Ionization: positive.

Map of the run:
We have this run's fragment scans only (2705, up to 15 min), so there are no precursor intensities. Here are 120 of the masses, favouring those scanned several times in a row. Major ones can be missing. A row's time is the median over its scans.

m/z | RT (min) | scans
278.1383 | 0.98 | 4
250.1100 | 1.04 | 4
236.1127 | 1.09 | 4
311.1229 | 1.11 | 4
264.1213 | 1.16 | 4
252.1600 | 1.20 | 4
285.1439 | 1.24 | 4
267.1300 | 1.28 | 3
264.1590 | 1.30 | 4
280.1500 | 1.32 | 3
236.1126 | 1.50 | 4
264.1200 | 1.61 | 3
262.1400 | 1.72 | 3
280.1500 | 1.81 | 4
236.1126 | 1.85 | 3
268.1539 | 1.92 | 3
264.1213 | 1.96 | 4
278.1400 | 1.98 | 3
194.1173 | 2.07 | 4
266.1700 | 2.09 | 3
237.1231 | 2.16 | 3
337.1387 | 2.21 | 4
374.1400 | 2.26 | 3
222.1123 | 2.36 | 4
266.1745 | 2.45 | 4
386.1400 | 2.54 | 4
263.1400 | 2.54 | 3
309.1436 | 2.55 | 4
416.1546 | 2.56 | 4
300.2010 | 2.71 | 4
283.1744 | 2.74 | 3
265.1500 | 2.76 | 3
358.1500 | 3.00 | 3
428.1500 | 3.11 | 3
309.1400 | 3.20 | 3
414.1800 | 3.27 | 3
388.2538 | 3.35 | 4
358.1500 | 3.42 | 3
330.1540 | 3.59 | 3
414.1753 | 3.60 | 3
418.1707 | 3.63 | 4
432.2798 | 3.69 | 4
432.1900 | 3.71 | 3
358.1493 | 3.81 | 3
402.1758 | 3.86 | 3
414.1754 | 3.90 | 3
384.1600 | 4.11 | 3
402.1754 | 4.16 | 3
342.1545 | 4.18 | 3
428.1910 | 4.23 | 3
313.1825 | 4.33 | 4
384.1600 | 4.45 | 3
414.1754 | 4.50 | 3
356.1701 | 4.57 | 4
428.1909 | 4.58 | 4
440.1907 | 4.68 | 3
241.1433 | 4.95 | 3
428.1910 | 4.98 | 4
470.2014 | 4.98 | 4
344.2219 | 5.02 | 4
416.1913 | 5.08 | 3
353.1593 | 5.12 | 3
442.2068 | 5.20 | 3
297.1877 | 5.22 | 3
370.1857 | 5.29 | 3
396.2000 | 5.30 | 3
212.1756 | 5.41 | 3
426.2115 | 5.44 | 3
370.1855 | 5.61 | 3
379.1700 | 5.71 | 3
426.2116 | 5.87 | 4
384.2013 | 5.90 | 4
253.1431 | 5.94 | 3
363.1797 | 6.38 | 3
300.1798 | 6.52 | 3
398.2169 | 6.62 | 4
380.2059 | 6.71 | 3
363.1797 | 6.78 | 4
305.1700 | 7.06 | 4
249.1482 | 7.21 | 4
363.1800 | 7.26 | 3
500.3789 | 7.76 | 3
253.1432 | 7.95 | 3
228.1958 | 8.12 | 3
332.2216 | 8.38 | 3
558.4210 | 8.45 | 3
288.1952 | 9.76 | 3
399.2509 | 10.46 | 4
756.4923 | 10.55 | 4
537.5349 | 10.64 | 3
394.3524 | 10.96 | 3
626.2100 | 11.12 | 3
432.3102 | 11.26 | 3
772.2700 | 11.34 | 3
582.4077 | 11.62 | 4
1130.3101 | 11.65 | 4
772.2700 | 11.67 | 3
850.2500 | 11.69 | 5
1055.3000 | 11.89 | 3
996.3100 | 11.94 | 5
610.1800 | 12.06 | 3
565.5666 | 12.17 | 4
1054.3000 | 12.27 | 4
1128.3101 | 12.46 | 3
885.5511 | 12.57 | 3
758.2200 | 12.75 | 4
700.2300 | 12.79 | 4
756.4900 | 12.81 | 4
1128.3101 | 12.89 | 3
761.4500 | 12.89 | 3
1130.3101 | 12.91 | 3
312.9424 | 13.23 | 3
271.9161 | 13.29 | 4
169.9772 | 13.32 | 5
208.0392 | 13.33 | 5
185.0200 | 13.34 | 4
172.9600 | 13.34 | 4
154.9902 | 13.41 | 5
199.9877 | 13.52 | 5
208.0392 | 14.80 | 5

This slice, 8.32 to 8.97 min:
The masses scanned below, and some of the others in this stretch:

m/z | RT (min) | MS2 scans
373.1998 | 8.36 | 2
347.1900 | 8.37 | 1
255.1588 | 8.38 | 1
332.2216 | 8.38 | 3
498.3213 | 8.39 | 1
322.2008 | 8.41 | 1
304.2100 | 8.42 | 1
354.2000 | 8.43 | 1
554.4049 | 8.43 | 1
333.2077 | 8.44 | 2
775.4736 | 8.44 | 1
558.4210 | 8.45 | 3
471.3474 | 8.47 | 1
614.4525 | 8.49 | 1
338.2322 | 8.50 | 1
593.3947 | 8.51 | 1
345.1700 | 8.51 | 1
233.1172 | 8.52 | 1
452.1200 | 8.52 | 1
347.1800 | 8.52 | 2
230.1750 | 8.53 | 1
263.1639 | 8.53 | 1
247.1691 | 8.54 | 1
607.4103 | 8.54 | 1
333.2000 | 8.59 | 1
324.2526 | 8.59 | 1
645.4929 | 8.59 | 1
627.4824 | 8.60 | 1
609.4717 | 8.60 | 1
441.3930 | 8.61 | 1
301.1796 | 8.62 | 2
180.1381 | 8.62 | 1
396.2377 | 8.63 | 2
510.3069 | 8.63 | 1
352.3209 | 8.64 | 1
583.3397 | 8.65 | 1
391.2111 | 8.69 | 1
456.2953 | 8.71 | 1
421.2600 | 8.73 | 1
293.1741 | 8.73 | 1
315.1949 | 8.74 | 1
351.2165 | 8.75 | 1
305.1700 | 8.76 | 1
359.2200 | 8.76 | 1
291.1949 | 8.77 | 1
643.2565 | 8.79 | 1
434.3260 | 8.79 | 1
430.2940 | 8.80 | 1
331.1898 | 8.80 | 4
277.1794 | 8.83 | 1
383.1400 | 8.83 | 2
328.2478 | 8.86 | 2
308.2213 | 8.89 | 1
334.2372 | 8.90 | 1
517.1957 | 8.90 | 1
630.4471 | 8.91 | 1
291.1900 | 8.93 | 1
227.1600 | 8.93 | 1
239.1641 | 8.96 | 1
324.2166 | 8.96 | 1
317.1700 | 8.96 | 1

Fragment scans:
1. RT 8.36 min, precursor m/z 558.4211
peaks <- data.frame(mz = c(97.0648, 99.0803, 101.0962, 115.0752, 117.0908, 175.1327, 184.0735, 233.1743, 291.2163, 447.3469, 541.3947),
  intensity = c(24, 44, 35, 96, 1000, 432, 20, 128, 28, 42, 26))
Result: Tentatively PPG (9), CC(O)COC(C)COC(C)COC(C)COC(C)COC(C)COC(C)COC(C)COC(C)CO (C27H56O10, [M+NH4]+). (p = 0.67). Likely class: Organooxygen compounds.
Peak assignments:
  99.0803 = C6H11O+
  115.0752 = C6H11O2+
  117.0908 = C6H13O2+
  175.1327 = C9H19O3+
  233.1743 = C12H25O4+
Candidates for C27H56O10 [M+NH4]+, with the chance of each:
  67% PPG (9), CC(O)COC(C)COC(C)COC(C)COC(C)COC(C)COC(C)COC(C)COC(C)CO
  33% other

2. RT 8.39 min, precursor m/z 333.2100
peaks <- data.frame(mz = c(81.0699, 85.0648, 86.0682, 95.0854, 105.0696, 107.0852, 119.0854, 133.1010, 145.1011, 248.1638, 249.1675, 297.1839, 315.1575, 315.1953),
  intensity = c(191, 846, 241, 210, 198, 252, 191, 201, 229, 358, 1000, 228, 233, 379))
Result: Small ions: 119.0854 C9H11+, 107.0852 C8H11+, 105.0696 C8H9+, 95.0854 C7H11+, 85.0648 C5H9O+, 81.0699 C6H9+. No formula scored well. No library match.

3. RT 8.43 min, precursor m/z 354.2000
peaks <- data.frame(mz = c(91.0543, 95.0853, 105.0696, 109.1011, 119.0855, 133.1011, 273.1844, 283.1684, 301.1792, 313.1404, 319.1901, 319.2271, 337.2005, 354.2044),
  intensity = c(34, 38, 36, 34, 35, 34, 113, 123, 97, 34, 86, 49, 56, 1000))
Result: Small ions: 119.0855 C9H11+, 109.1011 C8H13+, 105.0696 C8H9+, 95.0853 C7H11+, 91.0543 C7H7+. Often a marker: 91.0543 (benzyl or tropylium); isomers are possible. No formula scored well. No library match.

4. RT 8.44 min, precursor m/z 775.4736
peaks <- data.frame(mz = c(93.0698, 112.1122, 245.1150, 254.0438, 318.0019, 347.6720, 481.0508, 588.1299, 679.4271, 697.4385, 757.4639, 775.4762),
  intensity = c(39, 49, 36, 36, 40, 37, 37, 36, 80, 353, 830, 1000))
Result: Mass differences fit H2O to 757.4639. Small ions: 112.1122 C7H14N+. No formula scored well. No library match.

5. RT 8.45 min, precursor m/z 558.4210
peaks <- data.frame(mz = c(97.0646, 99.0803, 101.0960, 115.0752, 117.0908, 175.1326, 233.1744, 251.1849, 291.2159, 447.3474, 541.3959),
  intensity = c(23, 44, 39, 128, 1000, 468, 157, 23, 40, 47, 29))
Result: Tentatively PPG (9), CC(O)COC(C)COC(C)COC(C)COC(C)COC(C)COC(C)COC(C)COC(C)CO (C27H56O10, [M+NH4]+). (p = 0.67). Likely class: Organooxygen compounds.
Peak assignments:
  99.0803 = C6H11O+
  115.0752 = C6H11O2+
  117.0908 = C6H13O2+
  175.1326 = C9H19O3+
  233.1744 = C12H25O4+
  291.2159 = C15H31O5+
Candidates for C27H56O10 [M+NH4]+, with the chance of each:
  67% PPG (9), CC(O)COC(C)COC(C)COC(C)COC(C)COC(C)COC(C)COC(C)COC(C)CO
  33% other

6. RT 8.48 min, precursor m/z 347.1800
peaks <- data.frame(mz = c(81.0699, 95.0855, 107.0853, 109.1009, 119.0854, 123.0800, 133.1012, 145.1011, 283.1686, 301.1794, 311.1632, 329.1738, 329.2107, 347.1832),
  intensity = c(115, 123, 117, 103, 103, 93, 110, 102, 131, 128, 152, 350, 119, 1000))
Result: Small ions: 123.0800 C8H11O+, 119.0854 C9H11+, 109.1009 C8H13+, 107.0853 C8H11+, 95.0855 C7H11+, 81.0699 C6H9+. No formula scored well. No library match.

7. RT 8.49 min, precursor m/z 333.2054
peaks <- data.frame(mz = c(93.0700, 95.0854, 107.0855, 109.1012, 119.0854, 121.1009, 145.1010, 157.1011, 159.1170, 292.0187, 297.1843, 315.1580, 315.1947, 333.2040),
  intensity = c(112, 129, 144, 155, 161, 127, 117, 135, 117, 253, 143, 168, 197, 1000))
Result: Ion C20H29O4+, likely [M+H]+ of C20H28O4; structure open. (p = 0.86).
Peak assignments:
  93.0700 = C7H9+
  95.0854 = C7H11+
  107.0855 = C8H11+
  109.1012 = C8H13+
  119.0854 = C9H11+
  157.1011 = C12H13+ loss of C8H16O4
  159.1170 = C12H15+ loss of C8H14O4
  297.1843 = C20H25O2+ loss of 2 H2O
  315.1947 = C20H27O3+ loss of H2O
  333.2040 = precursor

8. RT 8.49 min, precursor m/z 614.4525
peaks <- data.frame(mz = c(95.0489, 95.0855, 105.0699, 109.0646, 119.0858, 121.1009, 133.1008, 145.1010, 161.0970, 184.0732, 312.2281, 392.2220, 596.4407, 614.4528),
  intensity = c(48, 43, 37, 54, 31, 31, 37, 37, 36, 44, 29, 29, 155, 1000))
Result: Tentative composition C36H60N3O5+. (p = 0.69).
Peak assignments:
  95.0489 = C6H7O+
  95.0855 = C7H11+
  105.0699 = C8H9+
  109.0646 = C7H9O+
  119.0858 = C9H11+
  312.2281 = C16H30N3O3+
  596.4407 = C36H58N3O4+ loss of H2O
  614.4528 = precursor
Candidates for C36H59N3O5 [M+H]+, with the chance of each:
  38% CC(C)(O)C1CCC(C)(C2CCC3(C)C2C(O)CC2C4(C)Cc5c(C(=O)NCCCCN)noc5C(C)(C)C4CCC23C)O1
  62% other

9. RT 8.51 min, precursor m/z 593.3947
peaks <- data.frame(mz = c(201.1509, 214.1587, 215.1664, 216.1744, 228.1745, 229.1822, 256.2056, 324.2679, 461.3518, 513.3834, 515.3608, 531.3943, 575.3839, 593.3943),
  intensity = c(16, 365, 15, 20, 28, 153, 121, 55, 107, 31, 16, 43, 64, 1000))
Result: Mass differences fit H2O to 575.3839, C5H8O4 to 461.3518. Ranked ion formulas (unconfirmed): C36H53N2O5+, score 0.85. Top candidate: [M+H]+ of C36H52N2O5. Assuming C36H53N2O5+: assigned product ions: 575.3839 C36H51N2O4+, 531.3943 C35H51N2O2+, 515.3608 C34H47N2O2+, 513.3834 C35H49N2O+, 461.3518 C31H45N2O+, 324.2679 C23H34N+, 256.2056 C18H26N+, 228.1745 C16H22N+, 216.1744 C15H22N+, 214.1587 C15H20N+. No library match.

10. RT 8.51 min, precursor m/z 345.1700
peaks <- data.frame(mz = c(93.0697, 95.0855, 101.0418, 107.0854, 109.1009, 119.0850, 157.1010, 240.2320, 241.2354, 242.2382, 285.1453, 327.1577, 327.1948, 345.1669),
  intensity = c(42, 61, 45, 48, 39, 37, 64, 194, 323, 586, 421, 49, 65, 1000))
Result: Small ions: 157.1010 C12H13+, 119.0850 C9H11+, 109.1009 C8H13+, 107.0854 C8H11+, 95.0855 C7H11+, 93.0697 C7H9+. No formula scored well. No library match.

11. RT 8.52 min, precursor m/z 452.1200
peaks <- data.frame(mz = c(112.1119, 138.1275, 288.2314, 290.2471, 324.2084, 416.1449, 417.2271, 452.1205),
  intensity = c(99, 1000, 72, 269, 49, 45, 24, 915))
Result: Small ions: 138.1275 C9H16N+, 112.1119 C7H14N+. No formula scored well. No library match.

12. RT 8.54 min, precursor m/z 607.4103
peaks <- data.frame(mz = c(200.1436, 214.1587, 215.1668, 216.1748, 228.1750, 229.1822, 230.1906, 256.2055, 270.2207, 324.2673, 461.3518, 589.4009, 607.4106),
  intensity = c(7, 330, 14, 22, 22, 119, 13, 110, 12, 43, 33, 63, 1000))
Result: Mass differences fit H2O to 589.4009, C6H10O4 to 461.3518. Ranked ion formulas (unconfirmed): C37H55N2O5+, score 0.86. Top candidate: [M+H]+ of C37H54N2O5. Assuming C37H55N2O5+: fragment formulas: 589.4009 C37H53N2O4+, 461.3518 C31H45N2O+, 324.2673 C23H34N+, 256.2055 C18H26N+, 228.1750 C16H22N+, 216.1748 C15H22N+, 214.1587 C15H20N+. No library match.

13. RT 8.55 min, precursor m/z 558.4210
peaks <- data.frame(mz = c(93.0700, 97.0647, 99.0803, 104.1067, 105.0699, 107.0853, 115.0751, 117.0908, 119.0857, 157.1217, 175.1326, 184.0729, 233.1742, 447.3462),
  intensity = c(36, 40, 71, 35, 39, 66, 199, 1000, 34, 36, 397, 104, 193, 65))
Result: Tentatively PPG (9), CC(O)COC(C)COC(C)COC(C)COC(C)COC(C)COC(C)COC(C)COC(C)CO (C27H56O10, [M+NH4]+). (p = 0.64). Likely class: Organooxygen compounds.
Peak assignments:
  99.0803 = C6H11O+
  107.0853 = C8H11+
  115.0751 = C6H11O2+
  117.0908 = C6H13O2+
  175.1326 = C9H19O3+
  233.1742 = C12H25O4+
Candidates for C27H56O10 [M+NH4]+, with the chance of each:
  64% PPG (9), CC(O)COC(C)COC(C)COC(C)COC(C)COC(C)COC(C)COC(C)COC(C)CO
  36% other

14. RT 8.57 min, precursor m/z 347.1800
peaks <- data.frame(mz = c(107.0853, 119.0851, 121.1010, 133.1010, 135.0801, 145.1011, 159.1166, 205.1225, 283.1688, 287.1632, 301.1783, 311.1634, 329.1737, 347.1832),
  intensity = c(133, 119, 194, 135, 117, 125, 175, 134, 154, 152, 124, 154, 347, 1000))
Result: Small ions: 159.1166 C12H15+, 135.0801 C9H11O+, 119.0851 C9H11+, 107.0853 C8H11+. No formula scored well. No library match.

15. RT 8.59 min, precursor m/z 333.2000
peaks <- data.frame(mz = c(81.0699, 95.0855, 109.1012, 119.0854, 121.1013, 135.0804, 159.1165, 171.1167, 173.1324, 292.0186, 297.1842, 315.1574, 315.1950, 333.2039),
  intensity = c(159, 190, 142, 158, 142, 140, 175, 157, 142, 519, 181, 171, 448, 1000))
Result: Small ions: 173.1324 C13H17+, 171.1167 C13H15+, 159.1165 C12H15+, 135.0804 C9H11O+, 119.0854 C9H11+, 109.1012 C8H13+, 95.0855 C7H11+, 81.0699 C6H9+. No formula scored well. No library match.

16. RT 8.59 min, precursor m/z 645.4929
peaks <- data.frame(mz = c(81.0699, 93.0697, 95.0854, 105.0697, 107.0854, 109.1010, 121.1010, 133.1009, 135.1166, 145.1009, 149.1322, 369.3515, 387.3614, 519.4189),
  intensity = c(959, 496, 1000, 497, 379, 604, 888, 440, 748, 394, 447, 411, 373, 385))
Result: Tentative composition C36H69O9+. This ion alone may not settle the call. (p = 0.74).
Peak assignments:
  81.0699 = C6H9+
  93.0697 = C7H9+
  95.0854 = C7H11+
  105.0697 = C8H9+
  107.0854 = C8H11+
  109.1010 = C8H13+
  135.1166 = C10H15+
  149.1322 = C11H17+

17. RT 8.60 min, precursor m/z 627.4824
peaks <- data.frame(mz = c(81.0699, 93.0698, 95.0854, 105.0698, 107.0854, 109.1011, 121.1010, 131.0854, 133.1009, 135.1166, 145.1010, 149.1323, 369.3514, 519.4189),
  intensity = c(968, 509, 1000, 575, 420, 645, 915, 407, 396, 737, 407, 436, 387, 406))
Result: Ion C36H67O8+, likely [M+H]+ of C36H66O8; structure open. (p = 0.84).
Peak assignments:
  81.0699 = C6H9+
  93.0698 = C7H9+
  95.0854 = C7H11+
  105.0698 = C8H9+
  107.0854 = C8H11+
  109.1011 = C8H13+
  131.0854 = C10H11+
  135.1166 = C10H15+
  149.1323 = C11H17+

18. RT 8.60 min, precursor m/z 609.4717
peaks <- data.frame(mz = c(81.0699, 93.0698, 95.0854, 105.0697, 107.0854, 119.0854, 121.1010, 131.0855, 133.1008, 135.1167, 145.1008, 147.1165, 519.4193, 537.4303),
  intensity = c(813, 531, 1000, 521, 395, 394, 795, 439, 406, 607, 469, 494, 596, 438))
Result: Elutes with scan 17, and the two masses fit one molecule, C36H66O8, as [M+H]+ there and [M+H-H2O]+ here. The ion is then C36H65O7+.
Peak assignments:
  81.0699 = C6H9+
  93.0698 = C7H9+
  95.0854 = C7H11+
  105.0697 = C8H9+
  107.0854 = C8H11+
  119.0854 = C9H11+
  131.0855 = C10H11+
  135.1167 = C10H15+
  147.1165 = C11H15+
  519.4193 = C36H55O2+
  537.4303 = C36H57O3+

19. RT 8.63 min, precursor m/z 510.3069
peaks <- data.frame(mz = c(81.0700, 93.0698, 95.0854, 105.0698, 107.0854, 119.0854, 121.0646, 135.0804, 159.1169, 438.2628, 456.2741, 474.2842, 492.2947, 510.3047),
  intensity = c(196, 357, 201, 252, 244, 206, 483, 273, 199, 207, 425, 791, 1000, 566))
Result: Ion C27H44NO8+, likely [M+H]+ of C27H43NO8; structure open. (p = 0.73).
Peak assignments:
  81.0700 = C6H9+
  93.0698 = C7H9+
  95.0854 = C7H11+
  105.0698 = C8H9+
  107.0854 = C8H11+
  119.0854 = C9H11+
  121.0646 = C8H9O+
  135.0804 = C9H11O+
  159.1169 = C12H15+
  438.2628 = C27H36NO4+
  456.2741 = C27H38NO5+ loss of 3 H2O
  474.2842 = C27H40NO6+ loss of 2 H2O
  492.2947 = C27H42NO7+ loss of H2O
  510.3047 = precursor

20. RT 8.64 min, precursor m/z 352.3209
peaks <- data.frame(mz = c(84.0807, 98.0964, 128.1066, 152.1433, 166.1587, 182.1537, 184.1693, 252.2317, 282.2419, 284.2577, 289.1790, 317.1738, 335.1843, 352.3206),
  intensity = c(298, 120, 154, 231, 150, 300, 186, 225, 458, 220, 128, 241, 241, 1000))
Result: Tentative composition C22H42NO2+. (p = 0.80).
Peak assignments:
  84.0807 = C5H10N+
  98.0964 = C6H12N+
  128.1066 = C7H14NO+
  152.1433 = C10H18N+
  166.1587 = C11H20N+ loss of C11H22O2
  182.1537 = C11H20NO+ loss of C11H22O
  184.1693 = C11H22NO+ loss of C11H20O
  252.2317 = C16H30NO+ loss of C6H12O
  282.2419 = C17H32NO2+ loss of C5H10
  284.2577 = C17H34NO2+ loss of C5H8
  352.3206 = precursor

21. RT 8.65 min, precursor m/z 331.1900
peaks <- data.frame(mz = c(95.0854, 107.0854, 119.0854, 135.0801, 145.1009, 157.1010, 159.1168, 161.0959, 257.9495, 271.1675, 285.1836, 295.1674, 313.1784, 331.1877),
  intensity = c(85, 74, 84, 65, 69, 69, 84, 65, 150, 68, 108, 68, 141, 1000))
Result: Mass differences fit H2O to 313.1784, CH2O2 to 285.1836. Small ions: 159.1168 C12H15+, 157.1010 C12H13+, 135.0801 C9H11O+, 119.0854 C9H11+, 107.0854 C8H11+, 95.0854 C7H11+. No formula scored well. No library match.

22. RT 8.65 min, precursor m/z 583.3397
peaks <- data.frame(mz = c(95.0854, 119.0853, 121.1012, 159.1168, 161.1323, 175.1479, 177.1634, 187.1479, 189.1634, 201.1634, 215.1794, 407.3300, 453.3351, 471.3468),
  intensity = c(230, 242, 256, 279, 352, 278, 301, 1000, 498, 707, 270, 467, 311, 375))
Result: Small ions: 161.1323 C12H17+, 159.1168 C12H15+, 119.0853 C9H11+, 95.0854 C7H11+. Ranked ion formulas (unconfirmed): C31H52O8P+, score 0.26; C38H47O5+, score 0.10. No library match.

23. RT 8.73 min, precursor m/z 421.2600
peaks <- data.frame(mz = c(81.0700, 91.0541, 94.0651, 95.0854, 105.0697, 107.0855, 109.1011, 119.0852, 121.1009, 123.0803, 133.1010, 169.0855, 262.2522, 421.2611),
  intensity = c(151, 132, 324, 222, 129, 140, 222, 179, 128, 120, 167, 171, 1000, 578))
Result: Small ions: 123.0803 C8H11O+, 119.0852 C9H11+, 109.1011 C8H13+, 107.0855 C8H11+, 105.0697 C8H9+, 95.0854 C7H11+, 94.0651 C6H8N+, 91.0541 C7H7+, 81.0700 C6H9+. Ranked ion formulas (unconfirmed): C23H38N2O3P+, score 0.16. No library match.

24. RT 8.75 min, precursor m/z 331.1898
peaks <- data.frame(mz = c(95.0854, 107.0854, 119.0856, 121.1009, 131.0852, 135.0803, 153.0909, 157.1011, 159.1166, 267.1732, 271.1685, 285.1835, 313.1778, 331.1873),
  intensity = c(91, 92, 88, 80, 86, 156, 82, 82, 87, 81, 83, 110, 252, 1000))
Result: Mass differences fit CH2O2 to 285.1835, C2H4O2 to 271.1685, CH2O2 + H2O to 267.1732. Small ions: 159.1166 C12H15+, 157.1011 C12H13+, 153.0909 C9H13O2+, 135.0803 C9H11O+, 131.0852 C10H11+, 119.0856 C9H11+, 107.0854 C8H11+, 95.0854 C7H11+. No formula scored well. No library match.

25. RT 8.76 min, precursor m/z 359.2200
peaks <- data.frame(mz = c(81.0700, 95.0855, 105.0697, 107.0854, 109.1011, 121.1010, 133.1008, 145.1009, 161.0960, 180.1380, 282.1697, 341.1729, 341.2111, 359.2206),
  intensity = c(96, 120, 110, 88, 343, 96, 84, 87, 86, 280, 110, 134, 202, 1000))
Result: Tentative composition C22H31O4+. (p = 0.66).
Peak assignments:
  81.0700 = C6H9+
  95.0855 = C7H11+
  105.0697 = C8H9+
  107.0854 = C8H11+
  109.1011 = C8H13+
  161.0960 = C11H13O+ loss of C11H18O3
  341.2111 = C22H29O3+ loss of H2O
  359.2206 = precursor
Candidates for C22H30O4 [M+H]+, with the chance of each:
  15% Canrenoic acid, CC12CCC(=O)C=C1C=CC1C2CCC2(C)C1CCC2(O)CCC(=O)O
  85% other

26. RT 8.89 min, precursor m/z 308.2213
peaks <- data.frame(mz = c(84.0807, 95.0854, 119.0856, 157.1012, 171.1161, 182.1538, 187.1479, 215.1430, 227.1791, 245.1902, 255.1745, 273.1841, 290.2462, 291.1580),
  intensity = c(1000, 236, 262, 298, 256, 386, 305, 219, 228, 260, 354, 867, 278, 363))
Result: Composition C18H30NO3+; not identified further. (p = 0.98).
Peak assignments:
  95.0854 = C7H11+
  119.0856 = C9H11+ loss of C9H19NO3
  157.1012 = C12H13+
  182.1538 = C11H20NO+ loss of C7H10O2
  187.1479 = C14H19+ loss of C4H11NO3
  215.1430 = C15H19O+
  227.1791 = C17H23+
  245.1902 = C17H25O+ loss of CH5NO2
  255.1745 = C18H23O+ loss of 2 H2O + NH3
  273.1841 = C18H25O2+ loss of H2O + NH3

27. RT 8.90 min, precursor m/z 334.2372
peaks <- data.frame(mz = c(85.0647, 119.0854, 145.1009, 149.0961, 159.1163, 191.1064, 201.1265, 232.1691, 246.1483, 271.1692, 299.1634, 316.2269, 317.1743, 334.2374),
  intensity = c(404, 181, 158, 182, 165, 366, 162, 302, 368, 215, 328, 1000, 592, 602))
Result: Composition C20H32NO3+; not identified further. (p = 1.00).
Peak assignments:
  85.0647 = C5H9O+
  119.0854 = C9H11+
  149.0961 = C10H13O+ loss of C10H19NO2
  159.1163 = C12H15+ loss of C8H17NO3
  191.1064 = C12H15O2+ loss of C8H17NO
  201.1265 = C14H17O+ loss of C6H15NO2
  232.1691 = C15H22NO+ loss of C5H10O2
  246.1483 = C15H20NO2+ loss of C5H12O
  271.1692 = C18H23O2+
  316.2269 = C20H30NO2+ loss of H2O
  334.2374 = precursor

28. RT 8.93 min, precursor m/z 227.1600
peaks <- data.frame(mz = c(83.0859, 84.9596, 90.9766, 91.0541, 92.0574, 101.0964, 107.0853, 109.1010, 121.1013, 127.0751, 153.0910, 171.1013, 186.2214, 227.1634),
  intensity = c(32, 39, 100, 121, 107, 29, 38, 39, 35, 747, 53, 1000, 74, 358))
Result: No formula scored well. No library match.

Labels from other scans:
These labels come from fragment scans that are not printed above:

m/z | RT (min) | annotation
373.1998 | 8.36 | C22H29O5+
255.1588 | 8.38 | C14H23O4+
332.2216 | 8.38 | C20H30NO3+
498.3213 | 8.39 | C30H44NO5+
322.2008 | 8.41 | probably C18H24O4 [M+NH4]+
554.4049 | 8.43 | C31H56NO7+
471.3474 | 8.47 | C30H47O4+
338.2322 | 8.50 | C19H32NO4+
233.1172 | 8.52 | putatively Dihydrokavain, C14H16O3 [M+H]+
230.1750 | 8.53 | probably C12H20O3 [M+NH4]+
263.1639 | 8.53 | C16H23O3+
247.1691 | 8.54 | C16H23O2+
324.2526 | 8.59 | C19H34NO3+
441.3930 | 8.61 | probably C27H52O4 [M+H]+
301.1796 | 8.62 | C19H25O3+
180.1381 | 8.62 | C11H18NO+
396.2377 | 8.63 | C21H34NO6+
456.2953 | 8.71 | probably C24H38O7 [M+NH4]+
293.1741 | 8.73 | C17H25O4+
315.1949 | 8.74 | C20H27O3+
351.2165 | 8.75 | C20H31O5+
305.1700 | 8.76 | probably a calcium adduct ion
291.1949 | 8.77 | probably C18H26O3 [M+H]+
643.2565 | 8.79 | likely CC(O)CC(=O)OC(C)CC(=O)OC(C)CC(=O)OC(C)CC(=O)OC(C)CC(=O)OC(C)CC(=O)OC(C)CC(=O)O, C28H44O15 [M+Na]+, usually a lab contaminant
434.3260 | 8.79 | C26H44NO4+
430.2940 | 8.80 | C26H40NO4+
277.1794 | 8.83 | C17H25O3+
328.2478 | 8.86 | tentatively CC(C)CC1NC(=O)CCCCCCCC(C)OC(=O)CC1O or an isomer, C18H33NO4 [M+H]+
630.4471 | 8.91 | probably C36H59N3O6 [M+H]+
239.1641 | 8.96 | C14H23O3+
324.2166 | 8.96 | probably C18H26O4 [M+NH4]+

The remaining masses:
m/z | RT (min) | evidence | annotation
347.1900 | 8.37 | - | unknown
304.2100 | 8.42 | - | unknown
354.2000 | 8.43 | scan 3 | unknown
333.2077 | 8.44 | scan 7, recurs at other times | probably C20H28O4 [M+H]+ (perhaps background, or a peak's tail)
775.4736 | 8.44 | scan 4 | unknown
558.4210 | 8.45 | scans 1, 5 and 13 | tentatively PPG (9), C27H56O10 [M+NH4]+, usually a lab contaminant
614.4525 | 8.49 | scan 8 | tentatively C36H60N3O5+
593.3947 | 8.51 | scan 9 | unknown
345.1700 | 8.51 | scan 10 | unknown
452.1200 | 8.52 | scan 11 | unknown
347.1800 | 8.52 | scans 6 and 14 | unknown
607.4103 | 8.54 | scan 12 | unknown
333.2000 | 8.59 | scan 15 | unknown
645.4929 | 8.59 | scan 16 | tentatively C36H69O9+
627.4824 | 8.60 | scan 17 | probably C36H66O8 [M+H]+
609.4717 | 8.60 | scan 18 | tentatively C36H65O7+
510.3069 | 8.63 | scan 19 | probably C27H43NO8 [M+H]+
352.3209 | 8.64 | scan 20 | tentatively C22H42NO2+
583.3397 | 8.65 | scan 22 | unknown
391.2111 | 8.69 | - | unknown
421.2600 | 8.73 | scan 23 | unknown
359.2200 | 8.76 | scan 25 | tentatively C22H31O4+
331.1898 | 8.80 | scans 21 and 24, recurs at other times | unknown (perhaps background, or a peak's tail)
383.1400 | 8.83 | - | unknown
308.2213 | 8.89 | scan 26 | C18H30NO3+
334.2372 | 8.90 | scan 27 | C20H32NO3+
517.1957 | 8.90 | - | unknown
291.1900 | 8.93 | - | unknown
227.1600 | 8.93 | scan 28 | unknown
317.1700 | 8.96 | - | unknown